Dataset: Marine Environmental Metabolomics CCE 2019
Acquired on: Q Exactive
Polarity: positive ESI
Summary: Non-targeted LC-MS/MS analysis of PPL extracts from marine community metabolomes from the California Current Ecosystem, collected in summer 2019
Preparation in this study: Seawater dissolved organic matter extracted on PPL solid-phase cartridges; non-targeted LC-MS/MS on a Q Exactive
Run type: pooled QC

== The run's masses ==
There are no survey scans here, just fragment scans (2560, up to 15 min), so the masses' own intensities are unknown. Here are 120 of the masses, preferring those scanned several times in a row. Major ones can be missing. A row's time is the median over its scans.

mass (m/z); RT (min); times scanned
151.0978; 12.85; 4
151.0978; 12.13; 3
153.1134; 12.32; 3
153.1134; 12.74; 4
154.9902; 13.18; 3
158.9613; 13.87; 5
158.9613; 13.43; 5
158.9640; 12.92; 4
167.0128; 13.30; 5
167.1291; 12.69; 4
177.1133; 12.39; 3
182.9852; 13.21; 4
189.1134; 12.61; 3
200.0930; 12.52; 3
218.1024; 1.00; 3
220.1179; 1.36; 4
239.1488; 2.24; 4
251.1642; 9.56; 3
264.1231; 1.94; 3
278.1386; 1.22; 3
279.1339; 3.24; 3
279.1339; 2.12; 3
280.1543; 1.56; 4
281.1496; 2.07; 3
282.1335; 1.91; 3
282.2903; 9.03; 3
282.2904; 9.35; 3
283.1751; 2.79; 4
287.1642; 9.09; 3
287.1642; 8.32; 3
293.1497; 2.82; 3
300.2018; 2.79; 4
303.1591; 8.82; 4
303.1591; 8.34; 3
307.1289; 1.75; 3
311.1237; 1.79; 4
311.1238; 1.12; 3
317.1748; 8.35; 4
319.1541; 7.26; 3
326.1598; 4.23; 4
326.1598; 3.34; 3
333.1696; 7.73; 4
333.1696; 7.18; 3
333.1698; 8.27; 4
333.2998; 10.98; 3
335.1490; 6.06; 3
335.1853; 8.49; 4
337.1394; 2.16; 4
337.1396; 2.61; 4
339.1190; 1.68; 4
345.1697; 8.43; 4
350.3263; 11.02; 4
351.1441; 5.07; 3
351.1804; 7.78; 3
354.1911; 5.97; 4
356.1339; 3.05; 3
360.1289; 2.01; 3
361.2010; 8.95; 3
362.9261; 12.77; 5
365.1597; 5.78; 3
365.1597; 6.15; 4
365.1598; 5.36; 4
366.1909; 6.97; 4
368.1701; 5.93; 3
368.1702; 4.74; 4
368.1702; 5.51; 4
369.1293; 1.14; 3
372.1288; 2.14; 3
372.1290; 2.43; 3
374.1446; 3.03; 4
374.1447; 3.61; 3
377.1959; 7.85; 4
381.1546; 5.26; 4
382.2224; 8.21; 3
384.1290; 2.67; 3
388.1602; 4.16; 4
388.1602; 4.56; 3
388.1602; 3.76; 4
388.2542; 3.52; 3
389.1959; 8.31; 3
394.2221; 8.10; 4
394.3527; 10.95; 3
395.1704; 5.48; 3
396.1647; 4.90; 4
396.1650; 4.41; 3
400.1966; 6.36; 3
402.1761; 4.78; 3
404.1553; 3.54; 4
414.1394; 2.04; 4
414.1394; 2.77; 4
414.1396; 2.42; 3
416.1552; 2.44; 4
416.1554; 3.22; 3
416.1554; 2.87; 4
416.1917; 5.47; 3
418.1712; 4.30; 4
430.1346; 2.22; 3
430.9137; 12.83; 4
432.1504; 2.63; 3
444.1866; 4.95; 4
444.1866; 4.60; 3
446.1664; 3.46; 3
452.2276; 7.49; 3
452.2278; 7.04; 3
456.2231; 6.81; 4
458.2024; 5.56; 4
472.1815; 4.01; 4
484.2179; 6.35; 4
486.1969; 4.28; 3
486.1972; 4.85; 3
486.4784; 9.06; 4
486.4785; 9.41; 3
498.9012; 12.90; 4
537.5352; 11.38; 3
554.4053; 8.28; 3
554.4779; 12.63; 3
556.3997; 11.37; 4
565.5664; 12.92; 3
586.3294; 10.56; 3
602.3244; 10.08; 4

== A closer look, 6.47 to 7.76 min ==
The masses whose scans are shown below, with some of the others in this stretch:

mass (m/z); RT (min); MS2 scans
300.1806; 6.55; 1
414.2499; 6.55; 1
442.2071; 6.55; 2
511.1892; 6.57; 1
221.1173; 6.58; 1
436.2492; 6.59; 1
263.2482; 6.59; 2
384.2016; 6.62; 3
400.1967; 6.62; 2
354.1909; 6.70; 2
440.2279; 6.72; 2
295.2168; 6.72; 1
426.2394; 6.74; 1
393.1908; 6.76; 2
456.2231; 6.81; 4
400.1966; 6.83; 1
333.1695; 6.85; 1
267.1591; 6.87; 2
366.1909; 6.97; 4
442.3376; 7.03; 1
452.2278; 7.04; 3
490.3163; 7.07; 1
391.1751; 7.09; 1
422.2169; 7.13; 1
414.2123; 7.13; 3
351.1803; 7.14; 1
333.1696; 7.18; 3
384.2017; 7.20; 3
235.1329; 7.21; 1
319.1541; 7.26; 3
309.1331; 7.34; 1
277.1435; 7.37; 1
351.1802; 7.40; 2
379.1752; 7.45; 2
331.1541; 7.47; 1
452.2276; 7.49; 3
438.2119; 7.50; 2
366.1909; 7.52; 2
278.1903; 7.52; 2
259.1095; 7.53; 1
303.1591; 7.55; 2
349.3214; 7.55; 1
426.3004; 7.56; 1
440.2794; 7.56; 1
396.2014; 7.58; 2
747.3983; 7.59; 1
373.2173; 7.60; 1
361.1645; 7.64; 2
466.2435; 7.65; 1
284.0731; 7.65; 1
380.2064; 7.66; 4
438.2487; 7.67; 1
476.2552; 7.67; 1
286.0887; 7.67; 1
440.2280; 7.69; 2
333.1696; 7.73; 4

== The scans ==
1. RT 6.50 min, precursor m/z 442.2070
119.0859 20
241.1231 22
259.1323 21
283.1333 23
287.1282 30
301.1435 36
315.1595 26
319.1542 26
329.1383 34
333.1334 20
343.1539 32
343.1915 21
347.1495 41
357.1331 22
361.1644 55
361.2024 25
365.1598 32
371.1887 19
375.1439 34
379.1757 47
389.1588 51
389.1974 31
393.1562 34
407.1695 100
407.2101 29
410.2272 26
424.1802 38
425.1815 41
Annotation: Ion C21H32NO9+, likely [M+NH4]+ of C21H28O9; structure open.

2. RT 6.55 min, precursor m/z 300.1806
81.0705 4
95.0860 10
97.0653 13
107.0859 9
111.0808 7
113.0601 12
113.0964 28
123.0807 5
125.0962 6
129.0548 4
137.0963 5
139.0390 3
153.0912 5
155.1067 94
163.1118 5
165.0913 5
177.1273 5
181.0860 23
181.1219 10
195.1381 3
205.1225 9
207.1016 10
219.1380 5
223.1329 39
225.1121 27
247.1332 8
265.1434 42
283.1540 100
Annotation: Ion C15H26NO5+, likely [M+NH4]+ of C15H22O5; structure open. Estimated probability 0.99.
Assigned peaks:
  247.1332: C15H19O3+ loss of 2 H2O + NH3
  225.1121: C12H17O4+ loss of C3H9NO
  223.1329: C13H19O3+ loss of C2H7NO2
  219.1380: C14H19O2+
  207.1016: C12H15O3+
  205.1225: C13H17O2+
  181.0860: C10H13O3+ loss of C5H13NO2
  177.1273: C12H17O+ loss of C3H9NO4
  165.0913: C10H13O2+ loss of C5H13NO3
  163.1118: C11H15O+ loss of C4H11NO4
  155.1067: C9H15O2+ loss of C6H11NO3
  153.0912: C9H13O2+ loss of C6H13NO3
  137.0963: C9H13O+ loss of C6H13NO4
  125.0962: C8H13O+ loss of C7H13NO4
  123.0807: C8H11O+ loss of C7H15NO4
  113.0964: C7H13O+ loss of C8H13NO4
  113.0601: C6H9O2+ loss of C9H17NO3
  111.0808: C7H11O+ loss of C8H15NO4
  107.0859: C8H11+ loss of C7H15NO5
  97.0653: C6H9O+
  95.0860: C7H11+
  81.0705: C6H9+

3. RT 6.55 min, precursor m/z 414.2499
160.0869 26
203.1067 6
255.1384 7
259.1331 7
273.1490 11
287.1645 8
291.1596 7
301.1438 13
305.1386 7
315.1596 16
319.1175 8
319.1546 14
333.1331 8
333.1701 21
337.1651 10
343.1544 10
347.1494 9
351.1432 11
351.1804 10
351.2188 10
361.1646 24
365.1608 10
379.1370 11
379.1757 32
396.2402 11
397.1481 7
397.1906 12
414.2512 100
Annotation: Ion formula probably C21H36NO7+. This scan alone may not settle the call.

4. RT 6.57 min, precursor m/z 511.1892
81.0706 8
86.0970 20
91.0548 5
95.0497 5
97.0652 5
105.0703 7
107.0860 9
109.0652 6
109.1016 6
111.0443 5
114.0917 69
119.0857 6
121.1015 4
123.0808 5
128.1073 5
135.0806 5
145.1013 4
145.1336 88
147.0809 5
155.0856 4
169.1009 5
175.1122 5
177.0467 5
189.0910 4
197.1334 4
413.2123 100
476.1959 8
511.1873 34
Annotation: Small ions: 128.1073 C7H14NO+, 123.0808 C8H11O+, 119.0857 C9H11+, 114.0917 C6H12NO+, 109.1016 C8H13+, 109.0652 C7H9O+, 107.0860 C8H11+, 105.0703 C8H9+, 95.0497 C6H7O+, 91.0548 C7H7+, 86.0970 C5H12N+, 81.0706 C6H9+. Commonly read as 86.0970 (leucine or isoleucine immonium), though other structures fit. Candidate ion formulas, none certain: C30H28ClN4O2+ 0.11. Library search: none.

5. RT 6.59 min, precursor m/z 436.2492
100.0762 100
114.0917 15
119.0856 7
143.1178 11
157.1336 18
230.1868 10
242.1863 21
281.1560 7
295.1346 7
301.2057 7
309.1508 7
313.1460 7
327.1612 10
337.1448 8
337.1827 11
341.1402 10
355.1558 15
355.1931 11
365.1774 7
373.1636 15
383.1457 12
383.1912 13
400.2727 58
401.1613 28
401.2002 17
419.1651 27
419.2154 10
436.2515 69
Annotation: Small ions: 119.0856 C9H11+, 114.0917 C6H12NO+, 100.0762 C5H10NO+. Formula: undetermined. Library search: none.

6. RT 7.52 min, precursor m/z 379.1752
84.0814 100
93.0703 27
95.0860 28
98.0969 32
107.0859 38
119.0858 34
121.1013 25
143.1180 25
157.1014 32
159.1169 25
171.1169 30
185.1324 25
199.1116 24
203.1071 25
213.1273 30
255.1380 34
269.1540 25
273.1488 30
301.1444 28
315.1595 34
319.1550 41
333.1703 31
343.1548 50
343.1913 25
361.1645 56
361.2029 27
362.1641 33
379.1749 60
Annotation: Neutral losses: 2 H2O to 343.1548, CH2O2 to 333.1703, C2H4O2 to 319.1550, CH2O2 + H2O to 315.1595. Small ions: 171.1169 C13H15+, 159.1169 C12H15+, 157.1014 C12H13+, 143.1180 C7H15N2O+, 121.1013 C9H13+, 119.0858 C9H11+, 107.0859 C8H11+, 98.0969 C6H12N+, 95.0860 C7H11+, 93.0703 C7H9+, 84.0814 C5H10N+. Commonly read as 84.0814 (lysine or pipecolate immonium), though other structures fit. Formula: undetermined. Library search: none.

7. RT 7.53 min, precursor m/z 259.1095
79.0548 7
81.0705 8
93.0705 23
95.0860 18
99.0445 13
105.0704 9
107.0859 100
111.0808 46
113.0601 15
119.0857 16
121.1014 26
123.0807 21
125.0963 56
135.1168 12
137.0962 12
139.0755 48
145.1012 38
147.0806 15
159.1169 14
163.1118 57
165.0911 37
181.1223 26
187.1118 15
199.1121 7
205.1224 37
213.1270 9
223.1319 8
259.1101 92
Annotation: Candidate ion formulas, none certain: C12H20O4P+ 0.74; C13H20ClO3+ 0.16. The first would be C12H19O4P as [M+H]+. Assuming C12H20O4P+: assigned ions: 163.1118 C11H15O+, 159.1169 C12H15+, 147.0806 C10H11O+, 137.0962 C9H13O+, 135.1168 C10H15+, 125.0963 C8H13O+, 123.0807 C8H11O+, 121.1014 C9H13+, 119.0857 C9H11+, 111.0808 C7H11O+, 107.0859 C8H11+, 105.0704 C8H9+, 95.0860 C7H11+, 93.0705 C7H9+, 81.0705 C6H9+, 79.0548 C6H7+. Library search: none.

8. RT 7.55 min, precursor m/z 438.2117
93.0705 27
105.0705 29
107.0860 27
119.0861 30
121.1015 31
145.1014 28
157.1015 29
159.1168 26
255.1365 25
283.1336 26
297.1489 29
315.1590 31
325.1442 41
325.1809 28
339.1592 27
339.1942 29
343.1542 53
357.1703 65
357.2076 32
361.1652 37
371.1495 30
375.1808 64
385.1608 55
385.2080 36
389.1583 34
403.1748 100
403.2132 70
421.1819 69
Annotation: Ion C22H32NO8+, likely [M+NH4]+ of C22H28O8; structure open. Estimated probability 0.96.
Assigned peaks:
  375.1808: C21H27O6+ loss of CH5NO2
  371.1495: C21H23O6+
  361.1652: C20H25O6+ loss of C2H7NO2
  357.1703: C21H25O5+
  343.1542: C20H23O5+
  339.1592: C21H23O4+
  325.1809: C21H25O3+
  325.1442: C20H21O4+
  297.1489: C19H21O3+
  159.1168: C12H15+
  157.1015: C12H13+
  121.1015: C9H13+
  119.0861: C9H11+
  107.0860: C8H11+
  105.0705: C8H9+
  93.0705: C7H9+

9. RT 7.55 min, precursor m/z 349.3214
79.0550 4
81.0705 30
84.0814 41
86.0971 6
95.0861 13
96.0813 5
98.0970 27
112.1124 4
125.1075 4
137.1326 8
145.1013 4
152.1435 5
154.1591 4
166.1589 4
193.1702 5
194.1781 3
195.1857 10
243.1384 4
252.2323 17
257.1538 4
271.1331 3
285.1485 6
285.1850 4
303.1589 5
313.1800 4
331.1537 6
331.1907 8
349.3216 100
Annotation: Candidate ion formulas, none certain: C22H41N2O+ 0.69. The first would be C22H40N2O as [M+H]+. Assuming C22H41N2O+: peaks explained: 252.2323 C16H30NO+, 195.1857 C12H23N2+, 193.1702 C12H21N2+, 166.1589 C11H20N+, 154.1591 C10H20N+, 152.1435 C10H18N+, 137.1326 C10H17+, 125.1075 C7H13N2+, 112.1124 C7H14N+, 98.0970 C6H12N+, 96.0813 C6H10N+, 95.0861 C7H11+, 86.0971 C5H12N+, 84.0814 C5H10N+, 81.0705 C6H9+, 79.0550 C6H7+. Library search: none.

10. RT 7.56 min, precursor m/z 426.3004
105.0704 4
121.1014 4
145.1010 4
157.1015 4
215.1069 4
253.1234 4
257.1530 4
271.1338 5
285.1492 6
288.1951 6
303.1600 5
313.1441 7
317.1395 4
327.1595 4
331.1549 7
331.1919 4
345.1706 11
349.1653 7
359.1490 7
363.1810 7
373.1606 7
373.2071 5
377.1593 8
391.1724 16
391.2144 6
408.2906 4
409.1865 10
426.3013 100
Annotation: Ion formula probably C27H40NO3+. The call may need more than this one scan.

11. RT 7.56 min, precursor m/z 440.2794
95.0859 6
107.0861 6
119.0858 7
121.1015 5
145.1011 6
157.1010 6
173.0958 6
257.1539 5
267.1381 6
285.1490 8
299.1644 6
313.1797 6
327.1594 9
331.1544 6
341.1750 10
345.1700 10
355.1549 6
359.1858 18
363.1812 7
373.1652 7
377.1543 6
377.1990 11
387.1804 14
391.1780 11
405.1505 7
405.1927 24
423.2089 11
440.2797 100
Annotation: Small ions: 121.1015 C9H13+, 119.0858 C9H11+, 107.0861 C8H11+, 95.0859 C7H11+. Formula: undetermined. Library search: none.

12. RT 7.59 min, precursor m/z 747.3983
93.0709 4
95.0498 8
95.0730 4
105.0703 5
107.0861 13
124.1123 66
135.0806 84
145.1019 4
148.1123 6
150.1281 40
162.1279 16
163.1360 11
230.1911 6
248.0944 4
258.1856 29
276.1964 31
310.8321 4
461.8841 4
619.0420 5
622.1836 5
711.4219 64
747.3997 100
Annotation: Small ions: 162.1279 C11H16N+, 150.1281 C10H16N+, 148.1123 C10H14N+, 135.0806 C9H11O+, 124.1123 C8H14N+, 107.0861 C8H11+, 105.0703 C8H9+, 95.0498 C6H7O+. Formula: undetermined. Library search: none.

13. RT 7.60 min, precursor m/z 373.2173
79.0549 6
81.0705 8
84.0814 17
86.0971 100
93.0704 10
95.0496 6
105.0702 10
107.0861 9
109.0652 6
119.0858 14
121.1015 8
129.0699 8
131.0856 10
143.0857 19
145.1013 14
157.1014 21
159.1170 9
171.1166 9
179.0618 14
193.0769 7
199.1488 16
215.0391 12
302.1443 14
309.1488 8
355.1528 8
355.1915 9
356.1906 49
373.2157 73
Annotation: Small ions: 159.1170 C12H15+, 157.1014 C12H13+, 143.0857 C11H11+, 131.0856 C10H11+, 129.0699 C10H9+, 121.1015 C9H13+, 119.0858 C9H11+, 109.0652 C7H9O+, 107.0861 C8H11+, 105.0702 C8H9+, 95.0496 C6H7O+, 93.0704 C7H9+, 86.0971 C5H12N+, 84.0814 C5H10N+, 81.0705 C6H9+, 79.0549 C6H7+. Commonly read as 86.0971 (leucine or isoleucine immonium), 84.0814 (lysine or pipecolate immonium), though other structures fit. Formula: undetermined. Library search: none.

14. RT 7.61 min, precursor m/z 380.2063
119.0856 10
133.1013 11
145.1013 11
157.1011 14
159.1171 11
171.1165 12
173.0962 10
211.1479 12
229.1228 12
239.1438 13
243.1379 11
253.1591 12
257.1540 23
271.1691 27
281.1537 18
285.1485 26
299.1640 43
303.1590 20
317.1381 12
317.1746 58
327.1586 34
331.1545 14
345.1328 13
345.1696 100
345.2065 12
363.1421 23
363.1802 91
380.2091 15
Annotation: Ion C20H30NO6+, likely [M+NH4]+ of C20H26O6; structure open.

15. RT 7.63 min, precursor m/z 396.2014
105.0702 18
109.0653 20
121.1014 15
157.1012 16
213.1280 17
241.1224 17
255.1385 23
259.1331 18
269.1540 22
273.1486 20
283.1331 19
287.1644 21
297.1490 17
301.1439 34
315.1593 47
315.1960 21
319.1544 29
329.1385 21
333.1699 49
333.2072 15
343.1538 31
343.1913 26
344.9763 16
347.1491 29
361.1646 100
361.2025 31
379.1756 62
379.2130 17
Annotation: Ion C20H30NO7+, likely [M+NH4]+ of C20H26O7; structure open. Estimated probability 0.98.
Assigned peaks:
  379.1756: C20H27O7+ loss of NH3
  347.1491: C19H23O6+
  333.1699: C19H25O5+ loss of CH5NO2
  329.1385: C19H21O5+
  319.1544: C18H23O5+ loss of C2H7NO2
  315.1593: C19H23O4+
  301.1439: C18H21O4+
  297.1490: C19H21O3+
  287.1644: C18H23O3+ loss of C2H7NO4
  283.1331: C18H19O3+
  273.1486: C17H21O3+ loss of C3H9NO4
  269.1540: C18H21O2+
  259.1331: C16H19O3+ loss of C4H11NO4
  255.1385: C17H19O2+
  213.1280: C15H17O+ loss of C5H13NO6
  157.1012: C12H13+
  121.1014: C9H13+
  109.0653: C7H9O+
  105.0702: C8H9+

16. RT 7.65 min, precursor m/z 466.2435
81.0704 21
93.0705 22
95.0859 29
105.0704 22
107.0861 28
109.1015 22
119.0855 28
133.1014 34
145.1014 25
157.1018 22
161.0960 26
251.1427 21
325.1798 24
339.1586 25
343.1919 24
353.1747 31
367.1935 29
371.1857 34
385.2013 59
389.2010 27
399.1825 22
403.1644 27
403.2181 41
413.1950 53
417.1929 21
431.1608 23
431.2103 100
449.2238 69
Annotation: Ion C24H36NO8+, likely [M+NH4]+ of C24H32O8; structure open. Estimated probability 0.93.
Assigned peaks:
  417.1929: C23H29O7+
  399.1825: C23H27O6+
  385.2013: C23H29O5+
  371.1857: C22H27O5+
  343.1919: C21H27O4+ loss of C3H9NO4
  161.0960: C11H13O+
  157.1018: C12H13+
  119.0855: C9H11+
  109.1015: C8H13+
  107.0861: C8H11+
  105.0704: C8H9+
  95.0859: C7H11+
  93.0705: C7H9+
  81.0704: C6H9+

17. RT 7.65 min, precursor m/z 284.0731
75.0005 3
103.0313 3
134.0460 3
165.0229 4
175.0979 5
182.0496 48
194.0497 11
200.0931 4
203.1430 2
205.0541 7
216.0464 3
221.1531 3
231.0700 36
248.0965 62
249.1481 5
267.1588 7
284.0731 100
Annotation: Ion C11H15ClN5S+, likely [M+H]+ of C11H14ClN5S; structure open. Estimated probability 0.78.
Assigned peaks:
  284.0731: C11H15ClN5S+ precursor
  248.0965: C11H14N5S+ loss of HCl
  200.0931: C10H10N5+
  194.0497: C7H8N5S+ loss of C4H7Cl
  175.0979: C9H11N4+ loss of C2H4ClNS
  134.0460: C5H4N5+ loss of C6H11ClS
  103.0313: C5H8Cl+ loss of C6H7N5S

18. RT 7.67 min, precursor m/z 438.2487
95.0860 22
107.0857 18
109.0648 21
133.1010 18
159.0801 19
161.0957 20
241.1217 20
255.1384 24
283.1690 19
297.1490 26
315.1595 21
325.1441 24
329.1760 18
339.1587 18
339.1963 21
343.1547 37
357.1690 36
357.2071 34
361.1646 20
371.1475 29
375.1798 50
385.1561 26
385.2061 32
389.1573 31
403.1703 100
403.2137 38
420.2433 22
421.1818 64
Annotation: Ion formula probably C23H36NO7+. This scan alone may not settle the call.

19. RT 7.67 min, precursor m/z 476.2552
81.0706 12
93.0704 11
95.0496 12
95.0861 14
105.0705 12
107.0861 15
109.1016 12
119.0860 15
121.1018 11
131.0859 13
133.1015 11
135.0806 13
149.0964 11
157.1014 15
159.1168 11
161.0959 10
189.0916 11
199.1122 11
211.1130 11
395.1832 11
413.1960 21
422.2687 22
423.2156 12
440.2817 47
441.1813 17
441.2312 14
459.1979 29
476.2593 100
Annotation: Small ions: 157.1014 C12H13+, 149.0964 C10H13O+, 135.0806 C9H11O+, 131.0859 C10H11+, 121.1018 C9H13+, 119.0860 C9H11+, 109.1016 C8H13+, 107.0861 C8H11+, 105.0705 C8H9+, 95.0861 C7H11+, 95.0496 C6H7O+, 93.0704 C7H9+, 81.0706 C6H9+. Formula: undetermined. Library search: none.

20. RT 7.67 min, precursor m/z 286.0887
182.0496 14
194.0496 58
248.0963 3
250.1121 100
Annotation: Ion C11H17ClN5S+, likely [M+H]+ of C11H16ClN5S; structure open. Estimated probability 0.73.
Assigned peaks:
  250.1121: C11H16N5S+ loss of HCl
  182.0496: C6H8N5S+ loss of C5H9Cl

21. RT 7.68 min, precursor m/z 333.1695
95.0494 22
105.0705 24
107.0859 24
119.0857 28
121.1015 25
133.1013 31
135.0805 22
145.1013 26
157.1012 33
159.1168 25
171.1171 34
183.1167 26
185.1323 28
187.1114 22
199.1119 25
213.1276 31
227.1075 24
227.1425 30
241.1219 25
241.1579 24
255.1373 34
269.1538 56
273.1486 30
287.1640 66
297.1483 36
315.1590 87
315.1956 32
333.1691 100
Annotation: Composition C19H25O5+; not identified further. Estimated probability 1.00.
Assigned peaks:
  333.1691: C19H25O5+ precursor
  273.1486: C17H21O3+ loss of C2H4O2
  269.1538: C18H21O2+ loss of CH2O2 + H2O
  227.1075: C15H15O2+ loss of C4H10O3
  213.1276: C15H17O+ loss of C4H8O4
  199.1119: C14H15O+ loss of C5H10O4
  185.1323: C14H17+ loss of C5H8O5
  183.1167: C14H15+ loss of C5H10O5
  171.1171: C13H15+ loss of C6H10O5
  159.1168: C12H15+ loss of C7H10O5
  157.1012: C12H13+ loss of C7H12O5
  135.0805: C9H11O+ loss of C10H14O4
  121.1015: C9H13+
  119.0857: C9H11+
  107.0859: C8H11+
  105.0705: C8H9+
  95.0494: C6H7O+

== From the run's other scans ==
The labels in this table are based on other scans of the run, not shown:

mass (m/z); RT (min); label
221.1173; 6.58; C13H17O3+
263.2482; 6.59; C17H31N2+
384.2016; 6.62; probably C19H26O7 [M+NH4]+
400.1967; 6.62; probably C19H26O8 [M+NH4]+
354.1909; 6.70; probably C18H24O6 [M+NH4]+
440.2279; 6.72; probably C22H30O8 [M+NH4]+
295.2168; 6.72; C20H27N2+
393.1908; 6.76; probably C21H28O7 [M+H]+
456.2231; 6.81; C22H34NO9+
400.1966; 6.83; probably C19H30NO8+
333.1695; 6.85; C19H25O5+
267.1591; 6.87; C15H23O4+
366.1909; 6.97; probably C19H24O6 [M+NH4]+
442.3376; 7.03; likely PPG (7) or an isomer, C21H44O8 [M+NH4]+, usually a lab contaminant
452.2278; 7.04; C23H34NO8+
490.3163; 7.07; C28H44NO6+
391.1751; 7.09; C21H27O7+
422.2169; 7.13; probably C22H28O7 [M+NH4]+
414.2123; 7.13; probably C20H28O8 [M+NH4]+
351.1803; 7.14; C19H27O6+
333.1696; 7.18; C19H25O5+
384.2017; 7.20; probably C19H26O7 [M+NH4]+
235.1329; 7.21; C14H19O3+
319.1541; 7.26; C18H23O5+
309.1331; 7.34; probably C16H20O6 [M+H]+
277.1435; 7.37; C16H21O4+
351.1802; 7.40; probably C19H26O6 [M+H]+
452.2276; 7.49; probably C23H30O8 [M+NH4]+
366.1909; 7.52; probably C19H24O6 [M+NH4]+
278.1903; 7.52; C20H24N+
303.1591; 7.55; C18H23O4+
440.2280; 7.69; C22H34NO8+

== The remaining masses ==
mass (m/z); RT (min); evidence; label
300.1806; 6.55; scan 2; probably C15H22O5 [M+NH4]+
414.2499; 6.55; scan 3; tentatively C21H36NO7+
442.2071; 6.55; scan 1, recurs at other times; probably C21H28O9 [M+NH4]+ (perhaps background, or a peak's tail)
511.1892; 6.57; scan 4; unknown
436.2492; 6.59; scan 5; unknown
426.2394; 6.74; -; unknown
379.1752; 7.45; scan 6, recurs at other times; unknown (perhaps background, or a peak's tail)
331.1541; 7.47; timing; probably [M+H-H2O]+ of the molecule that gives 366.1909 (C19H24O6)
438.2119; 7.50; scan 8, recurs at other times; probably C22H28O8 [M+NH4]+ (perhaps background, or a peak's tail)
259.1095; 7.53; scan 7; unknown
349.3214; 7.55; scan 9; unknown
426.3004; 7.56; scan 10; tentatively C27H40NO3+
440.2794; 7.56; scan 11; unknown
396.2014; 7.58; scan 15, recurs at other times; probably C20H26O7 [M+NH4]+ (perhaps background, or a peak's tail)
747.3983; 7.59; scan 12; unknown
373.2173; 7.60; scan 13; unknown
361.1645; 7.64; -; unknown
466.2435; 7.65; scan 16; probably C24H32O8 [M+NH4]+
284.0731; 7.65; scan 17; probably C11H14ClN5S [M+H]+
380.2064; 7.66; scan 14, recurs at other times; probably C20H26O6 [M+NH4]+ (perhaps background, or a peak's tail)
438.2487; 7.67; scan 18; tentatively C23H36NO7+
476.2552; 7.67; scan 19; unknown
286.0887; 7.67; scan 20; probably C11H16ClN5S [M+H]+
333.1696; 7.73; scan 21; C19H25O5+

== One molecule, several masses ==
- At 7.52 min, 2 masses probably come from one molecule, C19H24O6: 366.1909 [M+NH4]+ and 331.1541 [M+H-H2O]+.